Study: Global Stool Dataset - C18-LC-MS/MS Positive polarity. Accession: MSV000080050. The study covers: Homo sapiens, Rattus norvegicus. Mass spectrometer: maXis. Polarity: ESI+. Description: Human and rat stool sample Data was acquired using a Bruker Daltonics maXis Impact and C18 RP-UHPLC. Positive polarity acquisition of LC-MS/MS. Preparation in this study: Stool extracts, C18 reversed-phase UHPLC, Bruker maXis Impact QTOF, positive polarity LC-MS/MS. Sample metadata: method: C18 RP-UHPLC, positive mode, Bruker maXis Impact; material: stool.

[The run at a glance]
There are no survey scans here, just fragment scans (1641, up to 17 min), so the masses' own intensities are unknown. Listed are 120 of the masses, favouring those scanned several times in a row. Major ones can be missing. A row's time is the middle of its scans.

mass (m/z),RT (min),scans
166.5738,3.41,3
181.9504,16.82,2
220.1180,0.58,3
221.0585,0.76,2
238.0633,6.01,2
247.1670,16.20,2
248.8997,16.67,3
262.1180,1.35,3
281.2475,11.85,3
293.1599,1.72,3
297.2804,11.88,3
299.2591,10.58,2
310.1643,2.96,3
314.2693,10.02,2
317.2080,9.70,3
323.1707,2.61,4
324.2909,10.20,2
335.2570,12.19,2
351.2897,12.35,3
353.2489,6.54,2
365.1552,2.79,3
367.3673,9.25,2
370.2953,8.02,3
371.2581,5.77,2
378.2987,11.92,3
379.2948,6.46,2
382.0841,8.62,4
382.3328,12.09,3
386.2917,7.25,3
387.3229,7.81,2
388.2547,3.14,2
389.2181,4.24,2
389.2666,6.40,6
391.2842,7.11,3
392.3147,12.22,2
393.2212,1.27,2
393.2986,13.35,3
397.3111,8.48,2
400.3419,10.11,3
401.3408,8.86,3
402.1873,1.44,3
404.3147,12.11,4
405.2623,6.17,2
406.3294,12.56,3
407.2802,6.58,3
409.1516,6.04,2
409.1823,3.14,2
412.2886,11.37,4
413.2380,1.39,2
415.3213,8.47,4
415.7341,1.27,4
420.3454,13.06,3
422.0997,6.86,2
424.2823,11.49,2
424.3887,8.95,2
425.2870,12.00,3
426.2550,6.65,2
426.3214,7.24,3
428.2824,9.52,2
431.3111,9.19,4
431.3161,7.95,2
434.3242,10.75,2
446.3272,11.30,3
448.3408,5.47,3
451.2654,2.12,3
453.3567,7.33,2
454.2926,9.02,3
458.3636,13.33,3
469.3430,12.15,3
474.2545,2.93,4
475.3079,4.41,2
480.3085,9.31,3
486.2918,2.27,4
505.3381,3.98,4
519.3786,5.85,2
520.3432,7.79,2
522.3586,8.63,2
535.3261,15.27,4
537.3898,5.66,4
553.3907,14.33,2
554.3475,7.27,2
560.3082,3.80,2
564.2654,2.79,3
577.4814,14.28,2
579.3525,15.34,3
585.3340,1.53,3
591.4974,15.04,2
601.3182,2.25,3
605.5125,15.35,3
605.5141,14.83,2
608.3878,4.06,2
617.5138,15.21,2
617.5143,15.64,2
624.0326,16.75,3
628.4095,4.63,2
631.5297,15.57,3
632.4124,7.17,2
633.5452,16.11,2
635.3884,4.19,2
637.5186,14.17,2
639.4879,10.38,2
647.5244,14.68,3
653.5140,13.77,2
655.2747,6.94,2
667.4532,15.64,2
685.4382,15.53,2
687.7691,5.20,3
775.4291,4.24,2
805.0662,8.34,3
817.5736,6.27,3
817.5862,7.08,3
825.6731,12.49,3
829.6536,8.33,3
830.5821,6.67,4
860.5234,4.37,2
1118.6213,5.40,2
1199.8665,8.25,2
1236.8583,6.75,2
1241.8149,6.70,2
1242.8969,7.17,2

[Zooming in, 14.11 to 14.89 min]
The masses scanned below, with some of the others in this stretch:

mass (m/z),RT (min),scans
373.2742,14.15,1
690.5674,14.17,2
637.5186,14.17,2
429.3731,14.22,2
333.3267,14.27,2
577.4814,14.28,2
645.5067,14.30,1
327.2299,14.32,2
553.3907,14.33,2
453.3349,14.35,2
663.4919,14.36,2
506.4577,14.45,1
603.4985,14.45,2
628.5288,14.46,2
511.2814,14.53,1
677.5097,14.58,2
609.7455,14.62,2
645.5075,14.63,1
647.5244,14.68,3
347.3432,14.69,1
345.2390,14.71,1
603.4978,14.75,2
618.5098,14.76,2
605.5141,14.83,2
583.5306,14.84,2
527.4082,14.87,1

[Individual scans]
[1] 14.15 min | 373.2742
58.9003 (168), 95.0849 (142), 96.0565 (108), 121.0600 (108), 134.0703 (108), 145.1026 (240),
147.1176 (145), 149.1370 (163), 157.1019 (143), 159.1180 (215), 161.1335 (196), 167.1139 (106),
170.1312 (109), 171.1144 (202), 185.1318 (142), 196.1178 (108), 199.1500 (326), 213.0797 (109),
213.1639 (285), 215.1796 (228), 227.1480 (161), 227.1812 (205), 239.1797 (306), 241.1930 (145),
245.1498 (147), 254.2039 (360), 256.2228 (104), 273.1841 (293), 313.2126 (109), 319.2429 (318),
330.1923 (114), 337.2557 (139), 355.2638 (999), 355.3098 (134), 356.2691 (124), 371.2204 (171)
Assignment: Peaks explained: 355.2638 C24H35O2+, 319.2429 C24H31+, 273.1841 C18H25O2+, 239.1797 C18H23+, 215.1796 C16H23+, 213.1639 C16H21+. The ion is C24H37O3+. Likely class: Steroids and steroid derivatives.

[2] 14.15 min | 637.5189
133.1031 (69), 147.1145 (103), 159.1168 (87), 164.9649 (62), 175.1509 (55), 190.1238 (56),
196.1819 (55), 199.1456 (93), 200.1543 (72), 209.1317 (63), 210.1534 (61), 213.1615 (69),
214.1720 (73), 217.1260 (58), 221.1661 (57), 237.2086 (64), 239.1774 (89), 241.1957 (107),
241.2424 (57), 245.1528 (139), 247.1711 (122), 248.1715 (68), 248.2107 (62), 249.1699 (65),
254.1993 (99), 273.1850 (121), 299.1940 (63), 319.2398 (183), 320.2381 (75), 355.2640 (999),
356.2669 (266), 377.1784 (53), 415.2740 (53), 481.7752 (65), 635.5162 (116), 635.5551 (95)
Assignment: Fragment formulas: 355.2640 C24H35O2+, 319.2398 C24H31+, 247.1711 C16H23O2+, 245.1528 C16H21O2+. Tentative composition C42H69O4+.

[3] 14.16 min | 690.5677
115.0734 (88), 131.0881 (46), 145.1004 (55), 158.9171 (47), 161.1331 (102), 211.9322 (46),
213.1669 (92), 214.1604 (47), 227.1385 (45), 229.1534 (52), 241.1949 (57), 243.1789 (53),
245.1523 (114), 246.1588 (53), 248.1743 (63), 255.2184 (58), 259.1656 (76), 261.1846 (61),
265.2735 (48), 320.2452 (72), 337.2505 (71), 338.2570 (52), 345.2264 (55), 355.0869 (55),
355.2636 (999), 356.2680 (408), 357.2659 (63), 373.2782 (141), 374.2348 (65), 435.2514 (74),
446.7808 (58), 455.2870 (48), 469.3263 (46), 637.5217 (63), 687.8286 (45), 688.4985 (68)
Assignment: Fragments: 355.2636 C24H35O2+, 245.1523 C16H21O2+. [M+NH4]+ of C42H72O6; probably CCCCCCCCC=CCCCCCCCC(=O)OC1CCC2(C)C(C1)CC(O)C1C2CC(O)C2(C)C(C(C)CCC(=O)O)CCC12 or a near isomer. Likely class: Steroids and steroid derivatives.
Candidates for C42H72O6 [M+NH4]+, with the chance of each: CCCCCCCCC=CCCCCCCCC(=O)OC1CCC2(C)C(C1)CC(O)C1C2CC(O)C2(C)C(C(C)CCC(=O)O)CCC12: 45%; CCCCCCCCC=CCCCCCCCC(=O)C1(O)CCC2(C)C(CC(O)C3C2CC(O)C2(C)C(C(C)CCC(=O)O)CCC32)C1: 5%; not listed: 50%

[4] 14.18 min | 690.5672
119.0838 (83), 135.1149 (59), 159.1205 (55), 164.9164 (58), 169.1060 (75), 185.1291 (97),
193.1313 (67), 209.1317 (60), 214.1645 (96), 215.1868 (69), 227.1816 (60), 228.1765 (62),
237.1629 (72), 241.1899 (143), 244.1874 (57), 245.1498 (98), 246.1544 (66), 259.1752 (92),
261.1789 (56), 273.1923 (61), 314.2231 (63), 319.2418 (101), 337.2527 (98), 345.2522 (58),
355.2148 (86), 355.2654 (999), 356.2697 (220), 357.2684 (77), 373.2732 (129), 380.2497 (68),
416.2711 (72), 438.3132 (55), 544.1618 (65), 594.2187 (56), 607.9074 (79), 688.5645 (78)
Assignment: [M+NH4]+ of C42H72O6; probably CCCCCCCCC=CCCCCCCCC(=O)OC1CCC2(C)C(C1)CC(O)C1C2CC(O)C2(C)C(C(C)CCC(=O)O)CCC12 or a near isomer. Likely class: Steroids and steroid derivatives.
Candidates for C42H72O6 [M+NH4]+, with the chance of each: CCCCCCCCC=CCCCCCCCC(=O)OC1CCC2(C)C(C1)CC(O)C1C2CC(O)C2(C)C(C(C)CCC(=O)O)CCC12: 47%; not listed: 53%

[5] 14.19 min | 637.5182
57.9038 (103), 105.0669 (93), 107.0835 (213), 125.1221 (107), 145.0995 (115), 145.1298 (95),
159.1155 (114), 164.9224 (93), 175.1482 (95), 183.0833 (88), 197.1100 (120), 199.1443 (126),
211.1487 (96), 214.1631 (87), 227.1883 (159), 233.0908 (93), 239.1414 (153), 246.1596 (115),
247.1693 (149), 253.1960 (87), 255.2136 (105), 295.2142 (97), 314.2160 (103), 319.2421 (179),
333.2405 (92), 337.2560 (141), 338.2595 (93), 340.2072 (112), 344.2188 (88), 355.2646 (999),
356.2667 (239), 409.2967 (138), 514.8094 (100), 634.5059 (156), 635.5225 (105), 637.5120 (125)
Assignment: Fragments: 355.2646 C24H35O2+, 319.2421 C24H31+, 239.1414 C17H19O+. Tentative composition C42H69O4+.

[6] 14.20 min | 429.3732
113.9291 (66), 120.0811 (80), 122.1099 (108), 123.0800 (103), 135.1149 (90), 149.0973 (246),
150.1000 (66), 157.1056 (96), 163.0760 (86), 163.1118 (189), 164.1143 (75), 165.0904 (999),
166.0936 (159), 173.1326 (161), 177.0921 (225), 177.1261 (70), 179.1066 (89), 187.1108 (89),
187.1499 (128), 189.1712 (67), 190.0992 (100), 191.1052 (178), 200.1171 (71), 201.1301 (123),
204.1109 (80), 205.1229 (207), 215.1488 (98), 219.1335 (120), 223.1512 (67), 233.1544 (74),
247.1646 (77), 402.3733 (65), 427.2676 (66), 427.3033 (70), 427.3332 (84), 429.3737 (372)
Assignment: Assigned ions: 205.1229 C13H17O2+, 191.1052 C12H15O2+, 177.0921 C11H13O2+, 165.0904 C10H13O2+, 163.1118 C11H15O+, 149.0973 C10H13O+. Tentative composition C29H49O2+.

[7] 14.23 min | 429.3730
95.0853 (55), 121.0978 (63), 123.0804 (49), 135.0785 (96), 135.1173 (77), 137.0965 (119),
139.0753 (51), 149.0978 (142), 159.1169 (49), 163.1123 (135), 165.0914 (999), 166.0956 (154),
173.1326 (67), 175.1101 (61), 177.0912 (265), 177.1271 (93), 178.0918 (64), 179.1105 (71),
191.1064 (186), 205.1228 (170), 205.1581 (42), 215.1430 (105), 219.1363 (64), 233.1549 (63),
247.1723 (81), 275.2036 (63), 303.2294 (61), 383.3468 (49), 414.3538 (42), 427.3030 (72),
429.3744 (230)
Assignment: Fragment formulas: 205.1228 C13H17O2+, 191.1064 C12H15O2+, 177.0912 C11H13O2+, 165.0914 C10H13O2+. The ion is C29H49O2+. Likely class: Prenol lipids.
Candidates for C29H48O2 [M+H]+, with the chance of each: Cc1c(C)c2c(c(C)c1O)CCC(C)(C=CCC(C)CCCC(C)CCCC(C)C)O2: 26%; not listed: 74%

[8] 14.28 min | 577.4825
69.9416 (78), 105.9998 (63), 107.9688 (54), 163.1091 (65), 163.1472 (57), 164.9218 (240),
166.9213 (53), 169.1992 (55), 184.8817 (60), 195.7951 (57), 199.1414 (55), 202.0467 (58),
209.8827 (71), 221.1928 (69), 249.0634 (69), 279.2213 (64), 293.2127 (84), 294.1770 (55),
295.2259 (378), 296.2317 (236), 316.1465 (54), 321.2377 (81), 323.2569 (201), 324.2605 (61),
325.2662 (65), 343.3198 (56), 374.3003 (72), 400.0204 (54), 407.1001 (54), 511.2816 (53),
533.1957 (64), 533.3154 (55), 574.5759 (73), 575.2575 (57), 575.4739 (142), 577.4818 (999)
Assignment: Fragments: 323.2569 C20H35O3+, 295.2259 C18H31O3+. Tentative composition C36H65O5+.

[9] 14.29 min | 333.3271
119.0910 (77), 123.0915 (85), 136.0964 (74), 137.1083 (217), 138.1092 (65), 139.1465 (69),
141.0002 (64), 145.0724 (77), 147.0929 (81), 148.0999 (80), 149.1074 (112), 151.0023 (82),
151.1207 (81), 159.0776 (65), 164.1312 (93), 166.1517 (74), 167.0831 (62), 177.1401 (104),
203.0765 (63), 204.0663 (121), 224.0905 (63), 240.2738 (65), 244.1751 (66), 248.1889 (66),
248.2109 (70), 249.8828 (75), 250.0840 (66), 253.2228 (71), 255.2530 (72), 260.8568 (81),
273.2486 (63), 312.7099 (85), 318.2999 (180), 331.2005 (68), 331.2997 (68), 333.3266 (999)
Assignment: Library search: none. No formula scored well. Fragments with one fitting formula: 139.1465 C10H19+, 137.1083 C8H13N2+, 123.0915 C7H11N2+.

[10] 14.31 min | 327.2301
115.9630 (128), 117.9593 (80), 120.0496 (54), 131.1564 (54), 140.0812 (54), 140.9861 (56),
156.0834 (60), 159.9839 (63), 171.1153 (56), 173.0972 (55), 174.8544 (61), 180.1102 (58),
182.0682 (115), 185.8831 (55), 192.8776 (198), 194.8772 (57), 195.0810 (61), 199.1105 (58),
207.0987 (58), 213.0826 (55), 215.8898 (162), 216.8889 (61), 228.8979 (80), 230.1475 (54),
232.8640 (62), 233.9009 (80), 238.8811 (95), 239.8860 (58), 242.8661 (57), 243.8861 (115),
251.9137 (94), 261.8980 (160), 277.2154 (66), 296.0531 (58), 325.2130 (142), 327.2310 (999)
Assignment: Tentative composition C22H31O2+. A better scan would help confirm this.

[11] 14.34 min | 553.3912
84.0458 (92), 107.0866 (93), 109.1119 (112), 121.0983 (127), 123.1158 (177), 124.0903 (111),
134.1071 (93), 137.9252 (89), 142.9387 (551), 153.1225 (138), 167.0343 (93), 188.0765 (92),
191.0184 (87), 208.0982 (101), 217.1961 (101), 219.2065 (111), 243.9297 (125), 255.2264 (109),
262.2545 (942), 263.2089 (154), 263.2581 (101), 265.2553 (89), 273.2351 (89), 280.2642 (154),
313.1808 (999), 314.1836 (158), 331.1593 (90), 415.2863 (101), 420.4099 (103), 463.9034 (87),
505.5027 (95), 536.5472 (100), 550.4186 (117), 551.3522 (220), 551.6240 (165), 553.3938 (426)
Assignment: Tentative composition C30H58NaO5S+. A better scan would help confirm this. Much of the strong signal is not assigned to this ion.

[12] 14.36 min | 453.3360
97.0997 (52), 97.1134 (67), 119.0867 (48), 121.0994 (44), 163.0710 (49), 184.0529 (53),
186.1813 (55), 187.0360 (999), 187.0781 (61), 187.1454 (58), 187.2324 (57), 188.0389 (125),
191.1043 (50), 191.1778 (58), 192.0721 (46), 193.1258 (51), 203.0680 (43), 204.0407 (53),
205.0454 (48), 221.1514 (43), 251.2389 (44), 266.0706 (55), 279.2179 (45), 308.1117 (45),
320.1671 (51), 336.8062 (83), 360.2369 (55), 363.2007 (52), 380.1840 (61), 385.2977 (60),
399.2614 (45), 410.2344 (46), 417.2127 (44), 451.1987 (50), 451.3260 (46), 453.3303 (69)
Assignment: Assigned ions: 191.1778 C14H23+, 97.0997 C7H13+. Tentative composition C30H45O3+. Much of the strong signal is not assigned to this ion.

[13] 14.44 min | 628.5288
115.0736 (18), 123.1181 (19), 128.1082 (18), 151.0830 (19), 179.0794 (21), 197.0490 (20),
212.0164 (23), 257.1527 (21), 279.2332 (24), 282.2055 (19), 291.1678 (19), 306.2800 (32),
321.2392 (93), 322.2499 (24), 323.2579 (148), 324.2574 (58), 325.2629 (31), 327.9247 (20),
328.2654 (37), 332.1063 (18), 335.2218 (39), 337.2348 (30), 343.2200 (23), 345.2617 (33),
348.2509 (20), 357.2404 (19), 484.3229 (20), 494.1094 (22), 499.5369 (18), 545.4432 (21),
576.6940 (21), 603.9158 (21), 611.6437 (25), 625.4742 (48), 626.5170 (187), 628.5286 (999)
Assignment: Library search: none. No formula scored well. Fragments with one fitting formula: 128.1082 C7H14NO+, 123.1181 C9H15+.

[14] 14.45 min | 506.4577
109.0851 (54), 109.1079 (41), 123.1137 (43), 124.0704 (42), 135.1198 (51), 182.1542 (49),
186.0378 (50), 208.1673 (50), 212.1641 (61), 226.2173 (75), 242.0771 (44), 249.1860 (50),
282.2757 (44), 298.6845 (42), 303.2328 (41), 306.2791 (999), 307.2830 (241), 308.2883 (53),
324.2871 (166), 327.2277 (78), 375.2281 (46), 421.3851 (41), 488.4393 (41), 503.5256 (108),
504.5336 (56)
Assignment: Assigned ions: 324.2871 C20H38NO2+, 306.2791 C20H36NO+, 226.2173 C14H28NO+, 212.1641 C12H22NO2+. Tentative composition C32H60NO3+.

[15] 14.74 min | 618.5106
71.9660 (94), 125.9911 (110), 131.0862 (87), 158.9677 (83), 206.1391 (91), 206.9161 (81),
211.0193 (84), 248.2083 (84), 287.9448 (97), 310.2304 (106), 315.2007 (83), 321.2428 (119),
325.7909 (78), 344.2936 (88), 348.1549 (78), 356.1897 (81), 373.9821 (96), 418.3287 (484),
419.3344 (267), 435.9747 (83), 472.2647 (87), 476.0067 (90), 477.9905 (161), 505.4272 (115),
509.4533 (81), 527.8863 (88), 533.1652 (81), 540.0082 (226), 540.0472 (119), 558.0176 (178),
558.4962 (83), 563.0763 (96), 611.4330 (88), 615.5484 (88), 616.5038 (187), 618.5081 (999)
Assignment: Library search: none. No formula scored well. Fragments with one fitting formula: 131.0862 C10H11+.

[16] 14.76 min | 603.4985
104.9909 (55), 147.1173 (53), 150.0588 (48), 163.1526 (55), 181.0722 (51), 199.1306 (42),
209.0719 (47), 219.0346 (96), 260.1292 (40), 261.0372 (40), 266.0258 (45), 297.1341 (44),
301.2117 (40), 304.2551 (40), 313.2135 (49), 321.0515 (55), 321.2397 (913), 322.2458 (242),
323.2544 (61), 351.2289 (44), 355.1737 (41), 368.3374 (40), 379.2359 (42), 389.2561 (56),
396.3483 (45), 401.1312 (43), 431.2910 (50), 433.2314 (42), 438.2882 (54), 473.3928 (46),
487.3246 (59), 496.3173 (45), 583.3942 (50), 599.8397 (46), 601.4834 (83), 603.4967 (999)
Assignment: Assigned product ions: 321.2397 C20H33O3+, 147.1173 C11H15+. Tentative composition C38H67O5+.

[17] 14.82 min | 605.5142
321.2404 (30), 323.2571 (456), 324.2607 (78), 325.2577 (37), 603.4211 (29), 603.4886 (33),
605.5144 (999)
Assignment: Likely formula C36H70O5 ([M+Na]+, ion C36H70NaO5+). This ion alone may not settle the call.

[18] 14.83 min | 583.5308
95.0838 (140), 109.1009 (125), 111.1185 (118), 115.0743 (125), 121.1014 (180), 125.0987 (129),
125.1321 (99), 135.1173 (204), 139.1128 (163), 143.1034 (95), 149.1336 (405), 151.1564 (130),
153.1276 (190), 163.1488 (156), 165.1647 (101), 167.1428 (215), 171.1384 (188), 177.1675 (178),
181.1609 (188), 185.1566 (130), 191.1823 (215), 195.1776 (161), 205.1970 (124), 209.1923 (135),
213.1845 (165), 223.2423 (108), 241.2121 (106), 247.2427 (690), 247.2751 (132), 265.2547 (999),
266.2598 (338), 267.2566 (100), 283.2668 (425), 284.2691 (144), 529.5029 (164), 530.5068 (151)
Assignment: Elutes with scan 17, and together they fit one molecule, C36H70O5, as [M+Na]+ there and [M+H]+ here. So this ion is probably C36H71O5+.
Candidates for C36H70O5 [M+H]+, with the chance of each: 12-(12-hydroxyoctadecanoyloxy)octadecanoic acid, CCCCCCC(O)CCCCCCCCCCC(=O)OC(CCCCCC)CCCCCCCCCCC(=O)O: 15%; 12-(7-hydroxyoctadecanoyloxy)octadecanoic acid, CCCCCCCCCCCC(O)CCCCCC(=O)OC(CCCCCC)CCCCCCCCCCC(=O)O: 8%; 8-hydroxyoctadecanoyl 8-hydroxyoctadecanoate, CCCCCCCCCCC(O)CCCCCCC(=O)OC(=O)CCCCCCC(O)CCCCCCCCCC: 5%; not listed: 72%

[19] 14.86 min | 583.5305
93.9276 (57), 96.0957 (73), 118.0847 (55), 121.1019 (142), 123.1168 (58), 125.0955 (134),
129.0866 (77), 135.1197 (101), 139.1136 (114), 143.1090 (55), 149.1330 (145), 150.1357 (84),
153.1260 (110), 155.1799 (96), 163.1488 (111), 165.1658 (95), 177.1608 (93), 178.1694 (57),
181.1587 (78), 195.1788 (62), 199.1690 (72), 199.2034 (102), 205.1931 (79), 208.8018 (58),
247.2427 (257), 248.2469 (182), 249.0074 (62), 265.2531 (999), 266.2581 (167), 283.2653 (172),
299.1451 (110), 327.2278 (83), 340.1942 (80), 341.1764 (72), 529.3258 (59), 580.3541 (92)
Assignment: Elutes with scan 17, and together they fit one molecule, C36H70O5, as [M+Na]+ there and [M+H]+ here. Fragment formulas: 283.2653 C18H35O2+, 265.2531 C18H33O+, 247.2427 C18H31+, 149.1330 C11H17+. [M+H]+ of C36H70O5; a weak lead is 12-(7-hydroxyoctadecanoyloxy)octadecanoic acid, CCCCCCCCCCCC(O)CCCCCC(=O)OC(CCCCCC)CCCCCCCCCCC(=O)O or something close to it.

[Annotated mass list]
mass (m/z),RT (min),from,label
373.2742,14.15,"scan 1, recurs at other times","C24H37O3+ (perhaps background, or a peak's tail)"
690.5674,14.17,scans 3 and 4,"likely CCCCCCCCC=CCCCCCCCC(=O)OC1CCC2(C)C(C1)CC(O)C1C2CC(O)C2(C)C(C(C)CCC(=O)O)CCC12 or an isomer, C42H72O6 [M+NH4]+"
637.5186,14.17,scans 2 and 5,tentatively C42H69O4+
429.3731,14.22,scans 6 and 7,tentatively C29H49O2+
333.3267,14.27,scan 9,not assigned
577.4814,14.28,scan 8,tentatively C36H65O5+
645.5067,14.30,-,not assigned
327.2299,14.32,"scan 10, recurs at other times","tentatively C22H31O2+ (perhaps background, or a peak's tail)"
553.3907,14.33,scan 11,tentatively C30H58NaO5S+ (the spectrum may be mixed)
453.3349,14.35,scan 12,tentatively C30H45O3+ (the spectrum may be mixed)
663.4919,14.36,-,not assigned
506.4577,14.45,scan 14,tentatively C32H60NO3+
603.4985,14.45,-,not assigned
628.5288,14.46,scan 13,not assigned
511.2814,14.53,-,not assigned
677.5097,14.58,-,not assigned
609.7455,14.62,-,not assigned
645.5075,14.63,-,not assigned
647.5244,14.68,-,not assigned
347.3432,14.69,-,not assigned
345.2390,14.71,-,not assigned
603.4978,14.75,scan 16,tentatively C38H67O5+
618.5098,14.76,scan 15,not assigned
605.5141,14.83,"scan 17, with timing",probably [M+Na]+ of the molecule that gives 583.5306 (C36H70O5)
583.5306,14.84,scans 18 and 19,"tentatively 12-(7-hydroxyoctadecanoyloxy)octadecanoic acid or an isomer, C36H70O5 [M+H]+"
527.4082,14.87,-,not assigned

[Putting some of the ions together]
- At 14.84 min, 2 masses probably come from one molecule, tentatively 12-(7-hydroxyoctadecanoyloxy)octadecanoic acid or an isomer (C36H70O5): 583.5306 [M+H]+ and 605.5141 [M+Na]+.